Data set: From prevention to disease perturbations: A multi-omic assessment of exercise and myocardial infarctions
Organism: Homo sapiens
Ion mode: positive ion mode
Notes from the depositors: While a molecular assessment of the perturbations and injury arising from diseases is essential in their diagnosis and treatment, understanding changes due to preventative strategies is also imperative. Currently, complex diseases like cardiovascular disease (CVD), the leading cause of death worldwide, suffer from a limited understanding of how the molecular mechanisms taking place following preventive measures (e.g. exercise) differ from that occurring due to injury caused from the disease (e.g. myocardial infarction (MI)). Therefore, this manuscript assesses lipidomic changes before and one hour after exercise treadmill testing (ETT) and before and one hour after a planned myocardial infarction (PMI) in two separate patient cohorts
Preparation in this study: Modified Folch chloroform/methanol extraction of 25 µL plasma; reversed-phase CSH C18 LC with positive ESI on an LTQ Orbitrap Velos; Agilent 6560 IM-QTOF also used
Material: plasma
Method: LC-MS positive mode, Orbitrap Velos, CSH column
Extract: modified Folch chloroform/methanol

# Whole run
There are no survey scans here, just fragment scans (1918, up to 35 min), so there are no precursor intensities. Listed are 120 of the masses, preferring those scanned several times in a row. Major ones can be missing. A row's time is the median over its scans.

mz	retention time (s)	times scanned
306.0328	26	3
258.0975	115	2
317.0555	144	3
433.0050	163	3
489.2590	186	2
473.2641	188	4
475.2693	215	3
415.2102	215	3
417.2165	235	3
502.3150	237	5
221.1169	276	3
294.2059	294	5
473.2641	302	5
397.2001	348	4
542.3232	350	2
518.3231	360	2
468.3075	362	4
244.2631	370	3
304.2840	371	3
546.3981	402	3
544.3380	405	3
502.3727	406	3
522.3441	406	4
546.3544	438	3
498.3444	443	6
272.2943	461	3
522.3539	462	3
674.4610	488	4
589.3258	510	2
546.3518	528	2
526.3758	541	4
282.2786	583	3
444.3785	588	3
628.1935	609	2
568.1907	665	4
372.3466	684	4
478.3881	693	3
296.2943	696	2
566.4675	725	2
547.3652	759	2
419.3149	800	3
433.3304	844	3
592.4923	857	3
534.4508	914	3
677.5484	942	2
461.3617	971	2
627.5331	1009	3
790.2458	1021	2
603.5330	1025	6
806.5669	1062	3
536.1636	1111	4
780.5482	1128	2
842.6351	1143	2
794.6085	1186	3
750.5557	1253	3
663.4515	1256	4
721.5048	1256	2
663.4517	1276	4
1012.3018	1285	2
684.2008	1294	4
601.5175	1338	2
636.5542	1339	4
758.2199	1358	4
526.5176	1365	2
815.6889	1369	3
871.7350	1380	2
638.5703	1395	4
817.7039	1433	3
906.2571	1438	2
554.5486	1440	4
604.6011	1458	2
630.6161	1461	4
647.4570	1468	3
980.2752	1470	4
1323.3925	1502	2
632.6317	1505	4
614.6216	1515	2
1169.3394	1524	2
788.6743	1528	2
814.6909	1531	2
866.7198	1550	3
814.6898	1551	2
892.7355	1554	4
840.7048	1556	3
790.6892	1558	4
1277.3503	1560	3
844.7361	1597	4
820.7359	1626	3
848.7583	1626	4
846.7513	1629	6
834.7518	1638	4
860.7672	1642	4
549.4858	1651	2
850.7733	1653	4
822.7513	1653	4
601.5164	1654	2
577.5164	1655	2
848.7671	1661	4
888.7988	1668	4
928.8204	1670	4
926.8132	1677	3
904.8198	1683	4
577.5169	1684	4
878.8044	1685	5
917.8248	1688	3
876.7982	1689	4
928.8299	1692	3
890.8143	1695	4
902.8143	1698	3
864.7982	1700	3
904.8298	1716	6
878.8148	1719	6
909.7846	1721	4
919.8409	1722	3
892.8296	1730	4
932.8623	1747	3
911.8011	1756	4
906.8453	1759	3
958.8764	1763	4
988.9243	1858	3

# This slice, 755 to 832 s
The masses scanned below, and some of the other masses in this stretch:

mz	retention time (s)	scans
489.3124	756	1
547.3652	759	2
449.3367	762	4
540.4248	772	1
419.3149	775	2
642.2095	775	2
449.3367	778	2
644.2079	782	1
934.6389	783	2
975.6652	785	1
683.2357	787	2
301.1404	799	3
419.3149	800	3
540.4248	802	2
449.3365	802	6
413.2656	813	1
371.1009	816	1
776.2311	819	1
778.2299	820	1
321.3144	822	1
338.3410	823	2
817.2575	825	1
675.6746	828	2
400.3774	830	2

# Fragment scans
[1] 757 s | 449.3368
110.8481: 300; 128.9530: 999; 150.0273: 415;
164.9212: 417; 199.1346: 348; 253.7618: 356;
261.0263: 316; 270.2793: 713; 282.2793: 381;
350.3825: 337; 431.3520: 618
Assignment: Ion formula probably C26H45N2O4+. This scan alone may not settle the call.

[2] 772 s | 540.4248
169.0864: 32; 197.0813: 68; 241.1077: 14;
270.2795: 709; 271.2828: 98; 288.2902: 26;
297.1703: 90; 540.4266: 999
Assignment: Ion formula probably C31H58NO6+. This scan alone may not settle the call. Confidence 0.80.
Peak formulas, by exact mass:
- 540.4266 C31H58NO6+ (precursor)
- 297.1703 C16H25O5+
- 270.2795 C17H36NO+
- 197.0813 C10H13O4+
- 169.0864 C9H13O3+

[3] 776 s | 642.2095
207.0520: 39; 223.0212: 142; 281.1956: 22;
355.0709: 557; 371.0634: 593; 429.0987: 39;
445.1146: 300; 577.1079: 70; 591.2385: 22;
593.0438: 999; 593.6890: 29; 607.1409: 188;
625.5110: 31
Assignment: Likely siloxane background ion. This scan alone may not settle the call. Confidence 0.93.

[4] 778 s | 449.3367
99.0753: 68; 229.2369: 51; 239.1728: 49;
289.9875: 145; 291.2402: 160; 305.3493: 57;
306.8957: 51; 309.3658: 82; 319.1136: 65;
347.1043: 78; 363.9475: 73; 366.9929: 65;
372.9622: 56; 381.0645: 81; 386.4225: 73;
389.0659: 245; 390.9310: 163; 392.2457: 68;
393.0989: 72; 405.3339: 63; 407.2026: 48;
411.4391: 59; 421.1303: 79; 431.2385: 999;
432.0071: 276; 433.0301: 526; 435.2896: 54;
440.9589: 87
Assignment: Ion formula probably C26H45N2O4+. This scan alone may not settle the call. Some main peaks are unassigned, so the spectrum may be mixed.

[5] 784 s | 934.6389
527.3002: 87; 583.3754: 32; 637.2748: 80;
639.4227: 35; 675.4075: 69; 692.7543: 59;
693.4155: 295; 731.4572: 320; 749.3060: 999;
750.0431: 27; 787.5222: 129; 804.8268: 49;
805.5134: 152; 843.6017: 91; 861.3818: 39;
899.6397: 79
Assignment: Ion formula probably C56H88NO10+. This scan alone may not settle the call. Some main peaks are unassigned, so the spectrum may be mixed.

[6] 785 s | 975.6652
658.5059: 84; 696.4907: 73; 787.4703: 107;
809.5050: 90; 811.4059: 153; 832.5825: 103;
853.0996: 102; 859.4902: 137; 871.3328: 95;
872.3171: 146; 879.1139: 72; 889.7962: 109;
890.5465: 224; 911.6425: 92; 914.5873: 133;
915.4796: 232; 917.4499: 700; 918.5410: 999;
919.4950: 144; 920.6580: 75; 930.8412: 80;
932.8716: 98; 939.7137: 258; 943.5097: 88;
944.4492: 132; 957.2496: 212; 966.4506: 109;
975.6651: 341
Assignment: Ion formula probably C58H91N2O10+. This ion alone may not settle the call. Some main peaks are unassigned, so the spectrum may be mixed.

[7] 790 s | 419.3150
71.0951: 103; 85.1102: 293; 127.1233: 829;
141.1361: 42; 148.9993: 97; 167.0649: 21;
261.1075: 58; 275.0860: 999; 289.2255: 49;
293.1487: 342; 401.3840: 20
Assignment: Ion formula probably C26H43O4+. This scan alone may not settle the call. Some main peaks are unassigned, so the spectrum may be mixed.

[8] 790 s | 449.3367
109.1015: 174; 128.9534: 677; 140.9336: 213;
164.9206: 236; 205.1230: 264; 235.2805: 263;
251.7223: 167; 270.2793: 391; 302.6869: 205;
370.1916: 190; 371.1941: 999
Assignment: The ion is C26H45N2O4+. This scan alone may not settle the call.

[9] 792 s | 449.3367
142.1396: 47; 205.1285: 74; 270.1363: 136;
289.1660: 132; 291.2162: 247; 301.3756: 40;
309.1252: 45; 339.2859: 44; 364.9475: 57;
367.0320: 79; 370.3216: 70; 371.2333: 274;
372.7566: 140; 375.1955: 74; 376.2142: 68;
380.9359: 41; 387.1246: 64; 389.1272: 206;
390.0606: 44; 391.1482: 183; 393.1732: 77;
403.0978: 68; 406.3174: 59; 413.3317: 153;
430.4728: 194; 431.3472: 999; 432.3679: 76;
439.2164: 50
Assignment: Ion formula probably C26H45N2O4+. This scan alone may not settle the call. Some main peaks are unassigned, so the spectrum may be mixed.

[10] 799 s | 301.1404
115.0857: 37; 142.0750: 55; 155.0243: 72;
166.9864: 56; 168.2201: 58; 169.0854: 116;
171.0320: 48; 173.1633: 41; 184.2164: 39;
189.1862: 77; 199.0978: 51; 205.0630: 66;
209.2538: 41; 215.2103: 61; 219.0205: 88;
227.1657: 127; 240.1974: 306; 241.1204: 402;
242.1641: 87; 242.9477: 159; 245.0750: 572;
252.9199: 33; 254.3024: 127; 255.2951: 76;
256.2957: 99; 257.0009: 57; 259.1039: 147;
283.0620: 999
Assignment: Ion formula probably C16H22NaO4+.

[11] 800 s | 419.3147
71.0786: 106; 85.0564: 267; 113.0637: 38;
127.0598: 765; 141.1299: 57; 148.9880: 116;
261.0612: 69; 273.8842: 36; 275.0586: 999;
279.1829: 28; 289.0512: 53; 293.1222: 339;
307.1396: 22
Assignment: Ion formula probably C26H43O4+. This scan alone may not settle the call. Some main peaks are unassigned, so the spectrum may be mixed.

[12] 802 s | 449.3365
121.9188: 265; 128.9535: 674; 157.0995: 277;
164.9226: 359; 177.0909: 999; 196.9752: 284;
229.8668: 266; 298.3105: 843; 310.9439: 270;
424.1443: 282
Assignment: Ion formula probably C26H45N2O4+. This scan alone may not settle the call.

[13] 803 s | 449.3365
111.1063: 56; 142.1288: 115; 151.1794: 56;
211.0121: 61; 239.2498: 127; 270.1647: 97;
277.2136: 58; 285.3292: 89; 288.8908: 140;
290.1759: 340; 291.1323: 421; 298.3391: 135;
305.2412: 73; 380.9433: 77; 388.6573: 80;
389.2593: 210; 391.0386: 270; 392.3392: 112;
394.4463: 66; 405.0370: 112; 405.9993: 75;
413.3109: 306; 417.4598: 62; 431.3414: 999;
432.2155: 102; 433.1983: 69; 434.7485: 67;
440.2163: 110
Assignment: Ion formula probably C26H45N2O4+. This scan alone may not settle the call. Some main peaks are unassigned, so the spectrum may be mixed.

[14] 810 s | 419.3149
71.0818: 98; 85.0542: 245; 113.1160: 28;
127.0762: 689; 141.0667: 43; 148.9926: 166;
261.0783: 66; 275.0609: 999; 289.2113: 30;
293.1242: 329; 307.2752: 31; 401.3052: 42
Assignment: Ion formula probably C26H43O4+. This scan alone may not settle the call. Some main peaks are unassigned, so the spectrum may be mixed.

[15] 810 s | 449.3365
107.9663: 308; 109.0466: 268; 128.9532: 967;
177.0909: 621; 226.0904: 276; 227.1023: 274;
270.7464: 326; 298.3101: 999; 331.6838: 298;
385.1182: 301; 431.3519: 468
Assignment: Ion formula probably C26H45N2O4+.

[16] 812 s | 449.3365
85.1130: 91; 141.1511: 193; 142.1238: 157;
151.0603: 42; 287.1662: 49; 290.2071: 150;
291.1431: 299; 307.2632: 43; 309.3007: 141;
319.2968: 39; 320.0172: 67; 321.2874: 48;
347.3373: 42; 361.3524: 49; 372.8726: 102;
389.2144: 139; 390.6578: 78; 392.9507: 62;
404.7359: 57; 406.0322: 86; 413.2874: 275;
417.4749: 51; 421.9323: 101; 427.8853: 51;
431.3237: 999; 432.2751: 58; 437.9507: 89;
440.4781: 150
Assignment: Ion formula probably C26H45N2O4+.

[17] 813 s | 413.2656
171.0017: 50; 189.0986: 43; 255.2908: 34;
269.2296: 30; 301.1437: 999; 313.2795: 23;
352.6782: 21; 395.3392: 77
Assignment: The ion is C24H38NaO4+. This scan alone may not settle the call.

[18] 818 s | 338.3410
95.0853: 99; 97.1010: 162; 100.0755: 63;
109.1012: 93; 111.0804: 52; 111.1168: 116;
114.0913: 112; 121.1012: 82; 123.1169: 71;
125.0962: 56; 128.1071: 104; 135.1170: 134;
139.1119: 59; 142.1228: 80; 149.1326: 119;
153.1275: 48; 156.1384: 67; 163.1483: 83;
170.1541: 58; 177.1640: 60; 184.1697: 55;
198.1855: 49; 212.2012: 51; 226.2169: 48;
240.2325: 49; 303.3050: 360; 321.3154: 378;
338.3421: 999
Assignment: FA 22:1 amide, C22H43NO, [M+H]+ (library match).
Peak formulas, by exact mass:
- 338.3421 C22H44NO+ (precursor)
- 321.3154 C22H41O+
- 303.3050 C22H39+
- 240.2325 C15H30NO+
- 226.2169 C14H28NO+
- 212.2012 C13H26NO+
- 198.1855 C12H24NO+
- 184.1697 C11H22NO+
- 177.1640 C13H21+
- 170.1541 C10H20NO+
- 163.1483 C12H19+
- 156.1384 C9H18NO+
- 153.1275 C10H17O+
- 149.1326 C11H17+
- 142.1228 C8H16NO+
- 139.1119 C9H15O+
- 135.1170 C10H15+
- 128.1071 C7H14NO+
- 123.1169 C9H15+
- 121.1012 C9H13+
- 114.0913 C6H12NO+
- 111.1168 C8H15+
- 109.1012 C8H13+
- 97.1010 C7H13+

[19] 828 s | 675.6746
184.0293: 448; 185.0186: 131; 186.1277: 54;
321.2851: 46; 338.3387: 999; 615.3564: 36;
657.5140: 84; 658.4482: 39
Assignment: Appears at about the same time as scan 18, and together they fit one molecule, C22H43NO, as [M+H]+ there and [2M+H]+ here. The ion is then C44H87N2O2+.

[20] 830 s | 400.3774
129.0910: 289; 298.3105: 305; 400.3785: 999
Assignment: Ion formula probably C24H50NO3+. Confidence 0.74.
Peak formulas, by exact mass:
- 400.3785 C24H50NO3+ (precursor)
- 298.3105 C19H40NO+
- 129.0910 C7H13O2+

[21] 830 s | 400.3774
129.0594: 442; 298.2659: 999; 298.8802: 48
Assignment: The ion is C24H50NO3+. Some main peaks are unassigned, so the spectrum may be mixed.

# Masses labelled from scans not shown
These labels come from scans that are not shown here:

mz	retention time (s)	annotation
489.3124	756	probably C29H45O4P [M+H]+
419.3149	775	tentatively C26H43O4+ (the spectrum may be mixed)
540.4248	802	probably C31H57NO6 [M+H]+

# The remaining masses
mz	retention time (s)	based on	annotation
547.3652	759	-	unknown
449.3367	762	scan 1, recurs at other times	tentatively C26H45N2O4+ (perhaps background, or a peak's tail)
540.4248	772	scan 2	tentatively C31H58NO6+
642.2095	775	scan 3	probably a siloxane background ion
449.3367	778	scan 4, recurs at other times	tentatively C26H45N2O4+ (the spectrum may be mixed) (perhaps background, or a peak's tail)
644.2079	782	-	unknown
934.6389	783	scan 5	tentatively C56H88NO10+ (the spectrum may be mixed)
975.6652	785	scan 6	tentatively C58H91N2O10+ (the spectrum may be mixed)
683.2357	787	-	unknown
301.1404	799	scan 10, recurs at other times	tentatively C16H22NaO4+ (perhaps background, or a peak's tail)
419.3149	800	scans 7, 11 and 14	tentatively C26H43O4+ (the spectrum may be mixed)
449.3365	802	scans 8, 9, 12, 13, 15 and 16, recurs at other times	probably C26H45N2O4+ (perhaps background, or a peak's tail)
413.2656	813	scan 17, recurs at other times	probably C24H38NaO4+ (perhaps background, or a peak's tail)
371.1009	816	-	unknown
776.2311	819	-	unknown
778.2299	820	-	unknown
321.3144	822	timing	probably [M+H-NH3]+ of the molecule that gives 338.3410 (putatively FA 22:1 amide), usually a lab contaminant
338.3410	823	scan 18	putatively FA 22:1 amide, C22H43NO [M+H]+, usually a lab contaminant
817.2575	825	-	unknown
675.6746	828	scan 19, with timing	probably [2M+H]+ of the molecule that gives 338.3410 (putatively FA 22:1 amide), usually a lab contaminant
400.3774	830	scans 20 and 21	tentatively C24H50NO3+

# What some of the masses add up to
- At 823 s, 3 masses probably come from one molecule, putatively FA 22:1 amide (C22H43NO), usually a lab contaminant: 338.3410 [M+H]+, 675.6746 [2M+H]+ and 321.3144 [M+H-NH3]+.